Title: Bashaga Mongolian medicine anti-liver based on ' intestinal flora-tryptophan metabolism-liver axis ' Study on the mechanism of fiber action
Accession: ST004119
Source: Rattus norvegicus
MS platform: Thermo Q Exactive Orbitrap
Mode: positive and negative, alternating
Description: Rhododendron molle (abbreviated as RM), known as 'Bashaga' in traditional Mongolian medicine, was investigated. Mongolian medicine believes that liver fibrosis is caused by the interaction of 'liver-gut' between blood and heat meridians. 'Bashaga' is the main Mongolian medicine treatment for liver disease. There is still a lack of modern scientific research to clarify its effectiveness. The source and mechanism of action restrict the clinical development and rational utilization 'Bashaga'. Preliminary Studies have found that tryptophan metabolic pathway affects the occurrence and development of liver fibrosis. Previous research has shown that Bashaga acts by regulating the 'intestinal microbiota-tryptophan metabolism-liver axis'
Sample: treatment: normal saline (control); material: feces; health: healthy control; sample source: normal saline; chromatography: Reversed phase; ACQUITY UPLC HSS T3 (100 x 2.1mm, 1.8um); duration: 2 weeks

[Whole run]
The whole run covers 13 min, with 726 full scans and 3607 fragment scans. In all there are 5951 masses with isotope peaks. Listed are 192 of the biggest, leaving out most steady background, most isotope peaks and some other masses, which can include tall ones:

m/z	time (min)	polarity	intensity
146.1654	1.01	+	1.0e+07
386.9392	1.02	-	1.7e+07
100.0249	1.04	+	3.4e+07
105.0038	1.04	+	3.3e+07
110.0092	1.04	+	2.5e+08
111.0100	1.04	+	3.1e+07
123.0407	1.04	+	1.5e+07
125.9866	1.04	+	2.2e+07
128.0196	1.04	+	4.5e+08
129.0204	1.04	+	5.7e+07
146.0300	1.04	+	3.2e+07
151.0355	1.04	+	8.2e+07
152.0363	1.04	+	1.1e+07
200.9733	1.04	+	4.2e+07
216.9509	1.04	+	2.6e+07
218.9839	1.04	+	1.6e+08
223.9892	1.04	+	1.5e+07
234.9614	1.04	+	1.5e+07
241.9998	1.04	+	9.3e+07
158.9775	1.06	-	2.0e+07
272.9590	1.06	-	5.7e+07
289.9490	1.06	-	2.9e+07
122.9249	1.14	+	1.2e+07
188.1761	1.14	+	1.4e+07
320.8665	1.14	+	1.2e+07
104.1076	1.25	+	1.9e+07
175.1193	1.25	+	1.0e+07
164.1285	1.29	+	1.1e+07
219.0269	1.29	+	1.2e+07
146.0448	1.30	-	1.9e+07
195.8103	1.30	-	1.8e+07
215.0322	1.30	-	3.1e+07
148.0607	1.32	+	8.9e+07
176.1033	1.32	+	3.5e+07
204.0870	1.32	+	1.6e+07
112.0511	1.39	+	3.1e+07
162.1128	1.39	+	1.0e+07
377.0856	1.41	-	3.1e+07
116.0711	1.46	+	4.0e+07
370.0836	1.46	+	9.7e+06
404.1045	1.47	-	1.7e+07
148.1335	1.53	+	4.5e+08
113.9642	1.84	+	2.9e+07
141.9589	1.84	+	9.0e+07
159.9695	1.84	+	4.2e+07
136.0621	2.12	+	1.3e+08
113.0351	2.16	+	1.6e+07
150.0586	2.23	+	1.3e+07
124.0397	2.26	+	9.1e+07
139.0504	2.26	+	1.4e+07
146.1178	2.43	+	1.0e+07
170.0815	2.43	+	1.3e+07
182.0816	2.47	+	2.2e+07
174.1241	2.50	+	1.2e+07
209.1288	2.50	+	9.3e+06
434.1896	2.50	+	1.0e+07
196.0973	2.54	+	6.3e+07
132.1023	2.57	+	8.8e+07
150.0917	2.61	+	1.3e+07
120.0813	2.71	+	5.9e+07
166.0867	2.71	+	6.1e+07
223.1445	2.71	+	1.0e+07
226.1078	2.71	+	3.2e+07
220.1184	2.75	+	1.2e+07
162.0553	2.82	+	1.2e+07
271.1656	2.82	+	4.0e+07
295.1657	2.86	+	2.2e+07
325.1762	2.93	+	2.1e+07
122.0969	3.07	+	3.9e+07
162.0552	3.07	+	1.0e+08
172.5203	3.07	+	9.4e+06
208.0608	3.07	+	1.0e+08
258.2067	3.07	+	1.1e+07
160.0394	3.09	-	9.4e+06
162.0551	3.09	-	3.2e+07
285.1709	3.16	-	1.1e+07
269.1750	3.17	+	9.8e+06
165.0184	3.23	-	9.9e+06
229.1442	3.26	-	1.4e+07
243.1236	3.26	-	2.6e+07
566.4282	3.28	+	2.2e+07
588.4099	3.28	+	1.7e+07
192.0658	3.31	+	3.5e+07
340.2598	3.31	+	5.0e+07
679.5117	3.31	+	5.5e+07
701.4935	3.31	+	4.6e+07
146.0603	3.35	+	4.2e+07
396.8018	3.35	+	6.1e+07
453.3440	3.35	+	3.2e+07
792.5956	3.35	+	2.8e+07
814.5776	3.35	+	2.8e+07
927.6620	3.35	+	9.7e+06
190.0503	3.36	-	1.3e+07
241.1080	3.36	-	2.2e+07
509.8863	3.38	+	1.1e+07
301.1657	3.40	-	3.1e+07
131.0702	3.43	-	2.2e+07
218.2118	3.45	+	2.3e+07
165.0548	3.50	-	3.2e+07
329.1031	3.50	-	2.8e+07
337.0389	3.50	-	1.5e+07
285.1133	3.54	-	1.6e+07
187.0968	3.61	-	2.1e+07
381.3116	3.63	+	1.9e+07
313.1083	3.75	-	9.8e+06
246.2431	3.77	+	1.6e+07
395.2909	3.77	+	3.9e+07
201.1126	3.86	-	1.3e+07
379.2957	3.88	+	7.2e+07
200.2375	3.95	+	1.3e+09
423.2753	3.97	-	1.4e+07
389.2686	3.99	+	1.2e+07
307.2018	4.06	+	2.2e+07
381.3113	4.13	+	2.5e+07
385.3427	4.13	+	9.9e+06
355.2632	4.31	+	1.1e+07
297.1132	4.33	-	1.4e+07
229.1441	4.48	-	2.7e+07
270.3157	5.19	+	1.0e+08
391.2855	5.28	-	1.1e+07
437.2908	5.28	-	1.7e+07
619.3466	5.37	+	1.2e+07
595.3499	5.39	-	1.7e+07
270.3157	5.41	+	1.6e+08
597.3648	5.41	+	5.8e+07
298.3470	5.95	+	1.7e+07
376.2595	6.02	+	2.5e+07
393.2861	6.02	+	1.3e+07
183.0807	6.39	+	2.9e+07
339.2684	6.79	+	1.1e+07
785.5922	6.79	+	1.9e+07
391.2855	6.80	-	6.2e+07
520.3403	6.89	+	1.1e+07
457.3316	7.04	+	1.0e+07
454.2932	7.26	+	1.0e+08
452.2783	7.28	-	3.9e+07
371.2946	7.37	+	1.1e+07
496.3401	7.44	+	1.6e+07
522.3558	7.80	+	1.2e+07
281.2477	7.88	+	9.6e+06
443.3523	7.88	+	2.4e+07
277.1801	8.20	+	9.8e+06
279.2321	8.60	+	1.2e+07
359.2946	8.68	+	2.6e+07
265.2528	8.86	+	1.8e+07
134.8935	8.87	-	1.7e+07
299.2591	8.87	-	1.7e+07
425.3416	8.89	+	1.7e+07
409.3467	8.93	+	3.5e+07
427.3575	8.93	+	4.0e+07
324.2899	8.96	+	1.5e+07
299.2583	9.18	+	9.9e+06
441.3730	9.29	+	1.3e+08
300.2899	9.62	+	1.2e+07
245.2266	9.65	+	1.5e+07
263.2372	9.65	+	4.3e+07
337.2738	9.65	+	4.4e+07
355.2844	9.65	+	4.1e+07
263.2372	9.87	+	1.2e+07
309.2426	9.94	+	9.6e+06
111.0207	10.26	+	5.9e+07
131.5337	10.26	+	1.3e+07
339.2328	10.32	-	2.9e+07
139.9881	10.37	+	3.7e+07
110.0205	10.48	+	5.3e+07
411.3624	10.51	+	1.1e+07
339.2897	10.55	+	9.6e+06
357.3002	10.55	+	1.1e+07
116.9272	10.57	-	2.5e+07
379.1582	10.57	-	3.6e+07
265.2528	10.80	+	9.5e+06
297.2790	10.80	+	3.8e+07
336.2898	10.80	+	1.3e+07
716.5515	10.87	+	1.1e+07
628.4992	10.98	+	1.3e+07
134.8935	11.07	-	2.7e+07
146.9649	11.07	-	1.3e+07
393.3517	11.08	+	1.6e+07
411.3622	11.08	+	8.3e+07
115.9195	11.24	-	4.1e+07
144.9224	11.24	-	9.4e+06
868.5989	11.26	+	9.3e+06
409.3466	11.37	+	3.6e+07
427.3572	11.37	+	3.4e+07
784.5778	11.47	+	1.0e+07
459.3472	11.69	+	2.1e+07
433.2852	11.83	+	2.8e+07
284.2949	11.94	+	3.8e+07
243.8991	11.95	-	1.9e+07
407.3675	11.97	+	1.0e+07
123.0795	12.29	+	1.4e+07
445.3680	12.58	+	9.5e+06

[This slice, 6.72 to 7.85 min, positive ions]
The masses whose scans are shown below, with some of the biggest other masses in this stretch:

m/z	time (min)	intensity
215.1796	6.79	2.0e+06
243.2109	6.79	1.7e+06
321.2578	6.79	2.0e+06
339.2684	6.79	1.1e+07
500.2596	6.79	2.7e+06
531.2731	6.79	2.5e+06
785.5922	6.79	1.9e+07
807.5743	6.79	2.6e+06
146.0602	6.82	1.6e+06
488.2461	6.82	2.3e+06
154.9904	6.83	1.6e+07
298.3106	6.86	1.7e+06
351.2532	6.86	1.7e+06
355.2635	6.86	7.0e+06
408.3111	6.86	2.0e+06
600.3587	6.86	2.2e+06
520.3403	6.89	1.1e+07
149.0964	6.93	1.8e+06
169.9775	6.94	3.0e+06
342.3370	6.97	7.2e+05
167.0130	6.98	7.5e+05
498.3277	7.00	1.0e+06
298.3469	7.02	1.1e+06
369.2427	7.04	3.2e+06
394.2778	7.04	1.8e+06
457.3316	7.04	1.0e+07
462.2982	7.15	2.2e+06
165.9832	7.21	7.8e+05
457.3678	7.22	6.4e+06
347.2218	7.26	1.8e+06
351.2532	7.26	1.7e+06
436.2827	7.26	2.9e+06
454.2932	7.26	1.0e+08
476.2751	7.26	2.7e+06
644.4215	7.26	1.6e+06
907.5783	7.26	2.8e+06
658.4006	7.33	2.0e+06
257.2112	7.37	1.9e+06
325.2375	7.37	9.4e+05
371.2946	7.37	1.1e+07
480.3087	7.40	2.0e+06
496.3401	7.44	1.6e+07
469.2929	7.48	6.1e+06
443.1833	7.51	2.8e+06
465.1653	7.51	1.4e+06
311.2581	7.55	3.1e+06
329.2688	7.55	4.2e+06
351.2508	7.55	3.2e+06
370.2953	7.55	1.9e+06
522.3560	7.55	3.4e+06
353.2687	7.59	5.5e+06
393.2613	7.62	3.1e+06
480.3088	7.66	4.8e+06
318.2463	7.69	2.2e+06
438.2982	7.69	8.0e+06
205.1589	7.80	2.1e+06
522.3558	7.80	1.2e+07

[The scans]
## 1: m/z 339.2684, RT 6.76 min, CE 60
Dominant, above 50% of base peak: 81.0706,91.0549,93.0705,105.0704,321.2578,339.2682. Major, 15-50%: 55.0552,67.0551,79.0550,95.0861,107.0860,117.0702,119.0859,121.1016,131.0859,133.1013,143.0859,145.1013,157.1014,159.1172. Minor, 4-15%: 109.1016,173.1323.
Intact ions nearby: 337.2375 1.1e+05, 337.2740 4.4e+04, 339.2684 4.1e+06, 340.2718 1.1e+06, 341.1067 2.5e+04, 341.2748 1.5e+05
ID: Ion formula C24H35O+; adduct and structure open.
Annotated peaks:
  m/z 339.2682 C24H35O+ (precursor)
  m/z 159.1172 C12H15+ (loss of C12H20O)
  m/z 157.1014 C12H13+ (loss of C12H22O)
  m/z 145.1013 C11H13+ (loss of C13H22O)
  m/z 143.0859 C11H11+ (loss of C13H24O)
  m/z 133.1013 C10H13+
  m/z 131.0859 C10H11+
  m/z 121.1016 C9H13+
  m/z 119.0859 C9H11+
  m/z 117.0702 C9H9+
  m/z 109.1016 C8H13+
  m/z 107.0860 C8H11+
  m/z 105.0704 C8H9+
  m/z 95.0861 C7H11+
  m/z 93.0705 C7H9+
  m/z 91.0549 C7H7+
  m/z 81.0706 C6H9+
  m/z 79.0550 C6H7+
  m/z 67.0551 C5H7+
  m/z 55.0552 C4H7+

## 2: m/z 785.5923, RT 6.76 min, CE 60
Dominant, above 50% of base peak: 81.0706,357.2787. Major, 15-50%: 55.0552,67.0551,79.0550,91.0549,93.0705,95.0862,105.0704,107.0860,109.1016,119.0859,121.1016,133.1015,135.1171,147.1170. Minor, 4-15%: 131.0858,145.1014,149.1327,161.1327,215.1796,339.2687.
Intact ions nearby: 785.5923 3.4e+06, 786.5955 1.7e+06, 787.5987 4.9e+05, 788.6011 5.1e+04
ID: Ion formula C48H81O8+; adduct and structure open. Class: Steroids and steroid derivatives.
Annotated peaks:
  m/z 161.1327 C12H17+
  m/z 149.1327 C11H17+
  m/z 147.1170 C11H15+
  m/z 145.1014 C11H13+
  m/z 135.1171 C10H15+
  m/z 133.1015 C10H13+
  m/z 131.0858 C10H11+
  m/z 121.1016 C9H13+
  m/z 119.0859 C9H11+
  m/z 109.1016 C8H13+
  m/z 107.0860 C8H11+
  m/z 105.0704 C8H9+
  m/z 95.0862 C7H11+
  m/z 93.0705 C7H9+
  m/z 91.0549 C7H7+
  m/z 81.0706 C6H9+
  m/z 79.0550 C6H7+
  m/z 67.0551 C5H7+
  m/z 55.0552 C4H7+

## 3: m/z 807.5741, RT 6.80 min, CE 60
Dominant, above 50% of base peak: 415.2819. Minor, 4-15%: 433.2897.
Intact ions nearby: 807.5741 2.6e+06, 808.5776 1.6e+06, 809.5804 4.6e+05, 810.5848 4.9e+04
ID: Tentative composition C48H80NaO8+.

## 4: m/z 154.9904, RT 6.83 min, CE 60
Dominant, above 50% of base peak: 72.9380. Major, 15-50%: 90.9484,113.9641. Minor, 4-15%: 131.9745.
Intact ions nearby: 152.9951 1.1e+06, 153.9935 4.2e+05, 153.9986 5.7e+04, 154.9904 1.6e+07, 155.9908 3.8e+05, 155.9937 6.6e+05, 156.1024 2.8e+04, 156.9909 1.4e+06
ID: Likely inorganic or metal-containing ion.

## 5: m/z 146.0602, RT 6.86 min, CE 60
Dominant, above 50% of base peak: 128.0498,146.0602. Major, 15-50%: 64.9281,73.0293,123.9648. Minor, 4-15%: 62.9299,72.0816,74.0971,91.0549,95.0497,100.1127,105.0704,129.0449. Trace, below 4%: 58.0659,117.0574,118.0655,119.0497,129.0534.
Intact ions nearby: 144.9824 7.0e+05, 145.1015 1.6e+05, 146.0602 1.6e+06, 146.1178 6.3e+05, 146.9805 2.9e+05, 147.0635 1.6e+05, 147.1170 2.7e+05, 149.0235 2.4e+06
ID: Ion formula C9H8NO+; adduct and structure open.

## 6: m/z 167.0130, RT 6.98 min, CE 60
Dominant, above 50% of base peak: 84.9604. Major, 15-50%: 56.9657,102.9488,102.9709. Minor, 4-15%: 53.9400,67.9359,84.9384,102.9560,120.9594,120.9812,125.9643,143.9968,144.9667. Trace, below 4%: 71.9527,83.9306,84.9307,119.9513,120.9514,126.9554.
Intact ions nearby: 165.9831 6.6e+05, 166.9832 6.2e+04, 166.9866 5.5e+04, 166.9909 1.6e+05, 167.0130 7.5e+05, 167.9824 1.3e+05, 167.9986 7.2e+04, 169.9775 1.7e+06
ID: Likely inorganic or metal-containing ion.

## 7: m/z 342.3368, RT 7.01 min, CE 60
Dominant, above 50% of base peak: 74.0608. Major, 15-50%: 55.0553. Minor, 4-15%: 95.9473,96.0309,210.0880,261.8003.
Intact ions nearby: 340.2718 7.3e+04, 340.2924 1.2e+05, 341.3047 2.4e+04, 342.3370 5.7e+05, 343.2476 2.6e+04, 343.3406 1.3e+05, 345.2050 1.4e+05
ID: Tentative composition C21H44NO2+.
Annotated peaks:
  m/z 74.0608 C3H8NO+
  m/z 55.0553 C4H7+

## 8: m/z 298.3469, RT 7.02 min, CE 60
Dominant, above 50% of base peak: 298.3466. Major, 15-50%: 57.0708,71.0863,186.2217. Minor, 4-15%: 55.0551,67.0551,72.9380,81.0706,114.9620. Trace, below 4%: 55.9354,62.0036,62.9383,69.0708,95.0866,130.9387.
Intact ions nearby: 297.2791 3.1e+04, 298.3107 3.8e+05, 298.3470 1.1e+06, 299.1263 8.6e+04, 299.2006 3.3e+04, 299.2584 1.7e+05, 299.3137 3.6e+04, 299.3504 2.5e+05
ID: Low-mass fragments fit 95.0866 C7H11+, 81.0706 C6H9+, 71.0863 C5H11+, 69.0708 C5H9+, 67.0551 C5H7+, 57.0708 C4H9+. No formula scored well. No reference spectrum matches.

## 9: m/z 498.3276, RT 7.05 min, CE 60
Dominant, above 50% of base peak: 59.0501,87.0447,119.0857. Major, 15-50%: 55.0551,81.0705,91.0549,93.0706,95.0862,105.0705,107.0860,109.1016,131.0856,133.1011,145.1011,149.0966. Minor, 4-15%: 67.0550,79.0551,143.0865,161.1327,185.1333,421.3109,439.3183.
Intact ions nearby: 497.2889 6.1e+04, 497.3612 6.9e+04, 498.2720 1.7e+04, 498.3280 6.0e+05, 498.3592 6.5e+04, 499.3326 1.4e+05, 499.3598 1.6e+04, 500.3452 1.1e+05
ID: Tentative composition C23H48NO10+. The call may need more than this one scan.
Annotated peaks:
  m/z 185.1333 C14H17+
  m/z 161.1327 C12H17+
  m/z 149.0966 C10H13O+
  m/z 145.1011 C11H13+
  m/z 143.0865 C11H11+
  m/z 133.1011 C10H13+
  m/z 131.0856 C10H11+
  m/z 119.0857 C9H11+
  m/z 109.1016 C8H13+
  m/z 107.0860 C8H11+
  m/z 105.0705 C8H9+
  m/z 95.0862 C7H11+
  m/z 93.0706 C7H9+
  m/z 91.0549 C7H7+
  m/z 87.0447 C4H7O2+
  m/z 81.0705 C6H9+
  m/z 79.0551 C6H7+
  m/z 67.0550 C5H7+
  m/z 59.0501 C3H7O+
  m/z 55.0551 C4H7+

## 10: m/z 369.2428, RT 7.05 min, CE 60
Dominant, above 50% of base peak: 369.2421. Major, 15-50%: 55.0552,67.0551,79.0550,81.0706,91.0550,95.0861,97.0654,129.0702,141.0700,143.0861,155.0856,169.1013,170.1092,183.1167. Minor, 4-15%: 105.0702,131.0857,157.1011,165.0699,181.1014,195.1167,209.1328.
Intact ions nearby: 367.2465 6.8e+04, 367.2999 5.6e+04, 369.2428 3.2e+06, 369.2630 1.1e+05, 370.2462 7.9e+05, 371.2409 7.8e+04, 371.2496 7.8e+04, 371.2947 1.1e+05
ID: Low-mass fragments fit 143.0861 C11H11+, 131.0857 C10H11+, 129.0702 C10H9+, 105.0702 C8H9+, 97.0654 C6H9O+, 95.0861 C7H11+, 91.0550 C7H7+, 81.0706 C6H9+, 79.0550 C6H7+, 67.0551 C5H7+. Often a marker: 91.0550 (benzyl or tropylium); isomers are possible. No formula scored well. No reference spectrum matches.

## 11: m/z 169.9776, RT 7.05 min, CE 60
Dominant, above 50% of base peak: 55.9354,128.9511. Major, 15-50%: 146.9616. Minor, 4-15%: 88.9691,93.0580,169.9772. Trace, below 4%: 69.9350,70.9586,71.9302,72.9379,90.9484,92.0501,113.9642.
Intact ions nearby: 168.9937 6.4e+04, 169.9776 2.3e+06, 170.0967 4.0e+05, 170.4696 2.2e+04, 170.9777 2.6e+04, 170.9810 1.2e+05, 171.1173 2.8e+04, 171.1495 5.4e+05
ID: Likely inorganic or metal-containing ion.

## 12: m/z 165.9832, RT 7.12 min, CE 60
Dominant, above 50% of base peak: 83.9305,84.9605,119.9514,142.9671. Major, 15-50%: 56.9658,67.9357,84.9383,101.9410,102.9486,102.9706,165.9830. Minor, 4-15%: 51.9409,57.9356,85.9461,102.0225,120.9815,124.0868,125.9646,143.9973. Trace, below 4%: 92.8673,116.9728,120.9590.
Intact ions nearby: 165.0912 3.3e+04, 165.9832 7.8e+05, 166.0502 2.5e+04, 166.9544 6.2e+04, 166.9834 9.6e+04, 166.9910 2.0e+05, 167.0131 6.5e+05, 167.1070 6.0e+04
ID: Likely inorganic or metal-containing ion.

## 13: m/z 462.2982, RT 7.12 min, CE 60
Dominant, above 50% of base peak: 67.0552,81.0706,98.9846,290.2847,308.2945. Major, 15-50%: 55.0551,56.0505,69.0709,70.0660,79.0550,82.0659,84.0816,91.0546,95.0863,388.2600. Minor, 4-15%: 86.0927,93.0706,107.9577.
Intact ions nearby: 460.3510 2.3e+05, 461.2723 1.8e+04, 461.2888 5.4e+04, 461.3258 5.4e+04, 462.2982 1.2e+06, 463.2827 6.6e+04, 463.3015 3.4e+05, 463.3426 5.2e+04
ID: Probably LPE O-18:3, C23H44NO6P, as [M+H]+.
Annotated peaks:
  m/z 98.9846 H4O4P+
  m/z 95.0863 C7H11+
  m/z 93.0706 C7H9+
  m/z 91.0546 C7H7+
  m/z 84.0816 C5H10N+
  m/z 82.0659 C5H8N+
  m/z 81.0706 C6H9+
  m/z 79.0550 C6H7+
  m/z 70.0660 C4H8N+
  m/z 69.0709 C5H9+
  m/z 67.0552 C5H7+
  m/z 56.0505 C3H6N+
  m/z 55.0551 C4H7+

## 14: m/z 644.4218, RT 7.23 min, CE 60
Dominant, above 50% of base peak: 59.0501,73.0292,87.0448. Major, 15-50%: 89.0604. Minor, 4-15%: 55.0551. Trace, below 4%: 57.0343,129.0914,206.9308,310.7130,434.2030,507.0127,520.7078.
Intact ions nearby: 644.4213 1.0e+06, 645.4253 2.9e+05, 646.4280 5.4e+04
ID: Low-mass fragments fit 89.0604 C4H9O2+, 87.0448 C4H7O2+, 73.0292 C3H5O2+. Often a marker: 89.0604 (polyethylene glycol unit); isomers are possible. No formula scored well. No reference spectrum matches.

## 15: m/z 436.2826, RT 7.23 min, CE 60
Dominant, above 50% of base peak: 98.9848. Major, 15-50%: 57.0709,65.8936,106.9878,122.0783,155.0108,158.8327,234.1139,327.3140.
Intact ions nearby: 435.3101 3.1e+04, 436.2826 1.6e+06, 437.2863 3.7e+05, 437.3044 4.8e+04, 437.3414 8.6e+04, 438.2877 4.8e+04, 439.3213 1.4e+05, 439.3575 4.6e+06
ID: Tentative composition C21H43NO6P+.
Annotated peaks:
  m/z 234.1139 C13H16NO3+
  m/z 155.0108 C3H8O5P+
  m/z 98.9848 H4O4P+
  m/z 57.0709 C4H9+

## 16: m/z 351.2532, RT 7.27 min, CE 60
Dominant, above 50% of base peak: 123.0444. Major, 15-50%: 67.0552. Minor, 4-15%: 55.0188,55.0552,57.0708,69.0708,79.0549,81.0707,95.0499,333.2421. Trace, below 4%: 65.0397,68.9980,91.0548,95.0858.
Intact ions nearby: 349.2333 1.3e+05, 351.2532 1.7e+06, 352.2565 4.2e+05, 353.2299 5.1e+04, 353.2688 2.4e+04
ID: Ion formula C21H35O4+; adduct and structure open.
Annotated peaks:
  m/z 123.0444 C7H7O2+
  m/z 95.0499 C6H7O+
  m/z 81.0707 C6H9+
  m/z 79.0549 C6H7+
  m/z 69.0708 C5H9+
  m/z 67.0552 C5H7+
  m/z 57.0708 C4H9+
  m/z 55.0552 C4H7+
  m/z 55.0188 C3H3O+

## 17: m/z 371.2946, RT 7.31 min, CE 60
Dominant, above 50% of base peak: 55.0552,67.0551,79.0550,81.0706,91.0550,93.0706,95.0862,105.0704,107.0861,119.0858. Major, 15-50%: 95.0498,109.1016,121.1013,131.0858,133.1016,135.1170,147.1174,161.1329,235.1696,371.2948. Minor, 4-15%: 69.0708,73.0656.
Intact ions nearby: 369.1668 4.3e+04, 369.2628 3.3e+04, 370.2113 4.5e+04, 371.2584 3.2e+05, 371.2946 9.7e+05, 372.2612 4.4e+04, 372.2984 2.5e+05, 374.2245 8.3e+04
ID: Ion formula C25H39O2+; adduct and structure open. Class: Steroids and steroid derivatives.
Candidates for C25H42O4 [M+H-2H2O]+, with the chance of each:
  Methyl Deoxycholate, COC(=O)CCC(C)C1CCC2C3CCC4CC(O)CCC4(C)C3CC(O)C12C 8%
  COC(=O)CCC(C)C1CCC2C3CCC4CC(O)CCC4(C)C3C(O)CC12C 3%
  none of these 89%
Annotated peaks:
  m/z 371.2948 C25H39O2+ (precursor)
  m/z 161.1329 C12H17+
  m/z 147.1174 C11H15+
  m/z 135.1170 C10H15+
  m/z 133.1016 C10H13+
  m/z 131.0858 C10H11+
  m/z 121.1013 C9H13+
  m/z 119.0858 C9H11+
  m/z 109.1016 C8H13+
  m/z 107.0861 C8H11+
  m/z 105.0704 C8H9+
  m/z 95.0862 C7H11+
  m/z 95.0498 C6H7O+
  m/z 93.0706 C7H9+
  m/z 91.0550 C7H7+
  m/z 81.0706 C6H9+
  m/z 79.0550 C6H7+
  m/z 73.0656 C4H9O+
  m/z 69.0708 C5H9+
  m/z 67.0551 C5H7+
  m/z 55.0552 C4H7+

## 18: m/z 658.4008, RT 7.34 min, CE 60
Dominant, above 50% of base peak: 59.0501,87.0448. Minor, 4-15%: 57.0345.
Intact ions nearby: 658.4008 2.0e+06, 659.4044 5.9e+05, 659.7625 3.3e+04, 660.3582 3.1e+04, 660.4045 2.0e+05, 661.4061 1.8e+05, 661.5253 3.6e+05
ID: Ion C30H60NO14+; neutral C30H56O14, RDBE 3; structure open.
Annotated peaks:
  m/z 87.0448 C4H7O2+
  m/z 59.0501 C3H7O+
  m/z 57.0345 C3H5O+

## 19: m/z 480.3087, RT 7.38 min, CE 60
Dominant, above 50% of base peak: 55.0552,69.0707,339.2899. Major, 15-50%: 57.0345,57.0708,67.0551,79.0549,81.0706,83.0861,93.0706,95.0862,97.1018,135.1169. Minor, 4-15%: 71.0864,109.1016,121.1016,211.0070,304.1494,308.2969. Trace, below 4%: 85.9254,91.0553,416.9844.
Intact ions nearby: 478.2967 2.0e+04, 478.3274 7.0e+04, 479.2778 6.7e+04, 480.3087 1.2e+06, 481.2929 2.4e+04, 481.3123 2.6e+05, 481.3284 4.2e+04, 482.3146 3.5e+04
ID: LPE 18:1, C23H46NO7P, [M+H]+; lysophosphatidylethanolamine by its class-specific fragments.
Annotated peaks:
  m/z 308.2969 C20H38NO+ (loss of C3H9O6P)
  m/z 135.1169 C10H15+
  m/z 121.1016 C9H13+
  m/z 109.1016 C8H13+
  m/z 97.1018 C7H13+
  m/z 95.0862 C7H11+
  m/z 93.0706 C7H9+
  m/z 83.0861 C6H11+
  m/z 81.0706 C6H9+
  m/z 79.0549 C6H7+
  m/z 71.0864 C5H11+
  m/z 69.0707 C5H9+
  m/z 67.0551 C5H7+
  m/z 57.0708 C4H9+
  m/z 57.0345 C3H5O+
  m/z 55.0552 C4H7+

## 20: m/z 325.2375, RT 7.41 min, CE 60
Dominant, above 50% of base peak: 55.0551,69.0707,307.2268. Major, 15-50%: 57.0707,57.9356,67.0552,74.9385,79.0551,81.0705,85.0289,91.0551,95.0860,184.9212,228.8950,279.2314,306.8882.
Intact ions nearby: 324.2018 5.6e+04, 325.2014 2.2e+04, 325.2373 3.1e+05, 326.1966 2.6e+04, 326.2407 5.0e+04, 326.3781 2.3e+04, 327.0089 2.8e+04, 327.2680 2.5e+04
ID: Ion C19H33O4+, likely [M+H]+ of C19H32O4; structure open.
Annotated peaks:
  m/z 95.0860 C7H11+
  m/z 91.0551 C7H7+
  m/z 85.0289 C4H5O2+
  m/z 81.0705 C6H9+
  m/z 79.0551 C6H7+
  m/z 69.0707 C5H9+
  m/z 67.0552 C5H7+
  m/z 57.0707 C4H9+
  m/z 55.0551 C4H7+

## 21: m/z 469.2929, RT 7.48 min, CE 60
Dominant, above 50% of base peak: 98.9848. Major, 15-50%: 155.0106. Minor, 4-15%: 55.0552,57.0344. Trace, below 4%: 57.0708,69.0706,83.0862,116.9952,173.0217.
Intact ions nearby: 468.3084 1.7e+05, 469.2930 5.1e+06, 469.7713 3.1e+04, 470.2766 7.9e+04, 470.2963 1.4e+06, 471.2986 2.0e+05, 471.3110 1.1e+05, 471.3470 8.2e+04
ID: Lipid LPG O-16:1 (C22H45O8P, [M+H]+); chains and positions are not fixed.
Annotated peaks:
  m/z 155.0106 C3H8O5P+
  m/z 98.9848 H4O4P+
  m/z 57.0344 C3H5O+
  m/z 55.0552 C4H7+

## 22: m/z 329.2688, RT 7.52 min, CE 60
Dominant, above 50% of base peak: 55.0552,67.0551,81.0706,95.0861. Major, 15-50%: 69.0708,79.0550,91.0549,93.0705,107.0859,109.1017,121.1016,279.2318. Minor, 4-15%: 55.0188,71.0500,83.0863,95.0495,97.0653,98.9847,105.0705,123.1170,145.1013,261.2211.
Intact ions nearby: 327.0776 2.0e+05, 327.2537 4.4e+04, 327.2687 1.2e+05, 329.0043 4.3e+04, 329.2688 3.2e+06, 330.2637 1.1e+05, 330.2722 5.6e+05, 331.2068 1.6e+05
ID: Ion C19H37O4+, likely [M+H]+ of C19H36O4; structure open.
Annotated peaks:
  m/z 145.1013 C11H13+
  m/z 123.1170 C9H15+
  m/z 121.1016 C9H13+
  m/z 109.1017 C8H13+
  m/z 107.0859 C8H11+
  m/z 105.0705 C8H9+
  m/z 97.0653 C6H9O+
  m/z 95.0861 C7H11+
  m/z 95.0495 C6H7O+
  m/z 93.0705 C7H9+
  m/z 91.0549 C7H7+
  m/z 83.0863 C6H11+
  m/z 81.0706 C6H9+
  m/z 79.0550 C6H7+
  m/z 71.0500 C4H7O+
  m/z 69.0708 C5H9+
  m/z 67.0551 C5H7+
  m/z 55.0552 C4H7+
  m/z 55.0188 C3H3O+

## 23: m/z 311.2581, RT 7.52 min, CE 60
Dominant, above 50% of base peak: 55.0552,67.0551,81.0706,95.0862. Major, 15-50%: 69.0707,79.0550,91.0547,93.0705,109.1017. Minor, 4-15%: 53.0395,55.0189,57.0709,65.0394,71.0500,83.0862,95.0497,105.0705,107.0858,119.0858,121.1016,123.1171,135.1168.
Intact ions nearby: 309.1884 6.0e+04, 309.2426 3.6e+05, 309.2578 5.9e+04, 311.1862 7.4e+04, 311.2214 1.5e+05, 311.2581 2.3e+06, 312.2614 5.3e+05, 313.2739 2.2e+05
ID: Comes out with scan 22, and the two masses fit one molecule, C19H36O4, as [M+H]+ there and [M+H-H2O]+ here. The ion is then C19H35O3+.
Annotated peaks:
  m/z 135.1168 C10H15+ (loss of C9H20O3)
  m/z 123.1171 C9H15+ (loss of C10H20O3)
  m/z 121.1016 C9H13+ (loss of C10H22O3)
  m/z 119.0858 C9H11+
  m/z 109.1017 C8H13+
  m/z 107.0858 C8H11+
  m/z 105.0705 C8H9+
  m/z 95.0862 C7H11+
  m/z 95.0497 C6H7O+
  m/z 93.0705 C7H9+
  m/z 91.0547 C7H7+
  m/z 83.0862 C6H11+
  m/z 81.0706 C6H9+
  m/z 79.0550 C6H7+
  m/z 71.0500 C4H7O+
  m/z 69.0707 C5H9+
  m/z 67.0551 C5H7+
  m/z 65.0394 C5H5+
  m/z 57.0709 C4H9+
  m/z 55.0552 C4H7+
  m/z 55.0189 C3H3O+
  m/z 53.0395 C4H5+

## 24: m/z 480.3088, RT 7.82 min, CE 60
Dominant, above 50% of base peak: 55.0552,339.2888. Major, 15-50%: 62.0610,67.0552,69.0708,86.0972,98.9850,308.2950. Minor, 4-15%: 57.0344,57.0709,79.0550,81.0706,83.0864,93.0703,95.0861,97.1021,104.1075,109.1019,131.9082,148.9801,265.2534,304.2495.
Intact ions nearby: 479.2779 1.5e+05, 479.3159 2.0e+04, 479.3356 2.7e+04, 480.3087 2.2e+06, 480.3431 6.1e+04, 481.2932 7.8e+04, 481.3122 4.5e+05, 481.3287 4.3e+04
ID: Ion formula C23H47NO7P+; adduct and structure open. Class: Glycerophospholipids.
Annotated peaks:
  m/z 304.2495 C16H34NO4+ (loss of C7H13O3P)
  m/z 265.2534 C18H33O+
  m/z 109.1019 C8H13+
  m/z 104.1075 C5H14NO+
  m/z 98.9850 H4O4P+
  m/z 97.1021 C7H13+
  m/z 95.0861 C7H11+
  m/z 93.0703 C7H9+
  m/z 86.0972 C5H12N+
  m/z 83.0864 C6H11+
  m/z 81.0706 C6H9+
  m/z 79.0550 C6H7+
  m/z 69.0708 C5H9+
  m/z 67.0552 C5H7+
  m/z 62.0610 C2H8NO+
  m/z 57.0709 C4H9+
  m/z 57.0344 C3H5O+
  m/z 55.0552 C4H7+

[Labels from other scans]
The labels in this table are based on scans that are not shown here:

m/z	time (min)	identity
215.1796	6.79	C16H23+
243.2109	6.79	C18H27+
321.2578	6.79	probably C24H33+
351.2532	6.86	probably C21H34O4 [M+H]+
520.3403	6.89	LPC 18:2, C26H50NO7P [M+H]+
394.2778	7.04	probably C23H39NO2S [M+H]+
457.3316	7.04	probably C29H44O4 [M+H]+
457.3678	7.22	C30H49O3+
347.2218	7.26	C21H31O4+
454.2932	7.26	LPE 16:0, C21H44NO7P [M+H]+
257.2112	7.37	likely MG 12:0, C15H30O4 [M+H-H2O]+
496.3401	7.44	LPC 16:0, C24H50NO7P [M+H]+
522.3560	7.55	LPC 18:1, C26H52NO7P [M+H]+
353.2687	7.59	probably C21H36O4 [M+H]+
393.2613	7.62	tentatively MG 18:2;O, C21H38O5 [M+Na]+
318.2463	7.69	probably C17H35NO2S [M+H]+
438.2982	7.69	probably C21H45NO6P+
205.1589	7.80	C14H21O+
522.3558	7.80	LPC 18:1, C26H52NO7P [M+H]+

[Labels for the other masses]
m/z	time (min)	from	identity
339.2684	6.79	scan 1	C24H35O+
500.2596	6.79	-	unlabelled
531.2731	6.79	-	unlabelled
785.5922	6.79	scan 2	C48H81O8+
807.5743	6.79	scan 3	tentatively C48H80NaO8+
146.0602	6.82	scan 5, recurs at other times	probably C9H8NO+ (perhaps background, or a peak's tail)
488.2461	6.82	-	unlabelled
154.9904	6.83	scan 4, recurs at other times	probably an inorganic or metal-containing ion (perhaps background, or a peak's tail)
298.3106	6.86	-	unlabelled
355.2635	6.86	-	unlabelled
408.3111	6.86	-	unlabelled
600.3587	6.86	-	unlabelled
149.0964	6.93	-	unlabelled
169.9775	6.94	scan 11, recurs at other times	probably an inorganic or metal-containing ion (perhaps background, or a peak's tail)
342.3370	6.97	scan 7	tentatively C21H44NO2+
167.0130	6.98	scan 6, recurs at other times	probably an inorganic or metal-containing ion (perhaps background, or a peak's tail)
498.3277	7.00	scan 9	tentatively C23H48NO10+
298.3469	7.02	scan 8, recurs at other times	unlabelled (perhaps background, or a peak's tail)
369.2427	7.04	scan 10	unlabelled
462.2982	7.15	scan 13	likely LPE O-18:3, C23H44NO6P [M+H]+
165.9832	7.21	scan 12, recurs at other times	probably an inorganic or metal-containing ion (perhaps background, or a peak's tail)
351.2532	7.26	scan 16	C21H35O4+
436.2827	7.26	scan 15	tentatively C21H43NO6P+
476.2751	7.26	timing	probably [M+Na]+ of the molecule that gives 454.2932 (LPE 16:0)
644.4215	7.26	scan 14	unlabelled
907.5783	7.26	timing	probably [2M+H]+ of the molecule that gives 454.2932 (LPE 16:0)
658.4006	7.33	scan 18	C30H60NO14+
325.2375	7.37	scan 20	probably C19H32O4 [M+H]+
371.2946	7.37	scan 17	C25H39O2+
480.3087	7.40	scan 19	LPE 18:1, C23H46NO7P [M+H]+
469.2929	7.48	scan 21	LPG O-16:1, C22H45O8P [M+H]+
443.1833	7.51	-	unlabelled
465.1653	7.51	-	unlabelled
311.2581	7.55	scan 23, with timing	probably [M+H-H2O]+ of the molecule that gives 329.2688 (C19H36O4)
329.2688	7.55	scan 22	probably C19H36O4 [M+H]+
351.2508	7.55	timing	probably [M+Na]+ of the molecule that gives 329.2688 (C19H36O4)
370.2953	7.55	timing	probably [M+NH4]+ of the molecule that gives 353.2687 (C21H36O4)
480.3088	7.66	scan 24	C23H47NO7P+

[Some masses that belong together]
- At 7.26 min, 3 masses probably come from one molecule, LPE 16:0 (C21H44NO7P): 454.2932 [M+H]+, 476.2751 [M+Na]+ and 907.5783 [2M+H]+.
- At 7.55 min, 3 masses probably come from one molecule, C19H36O4: 329.2688 [M+H]+, 351.2508 [M+Na]+ and 311.2581 [M+H-H2O]+.
- At 7.59 min, 2 masses probably come from one molecule, C21H36O4: 353.2687 [M+H]+ and 370.2953 [M+NH4]+.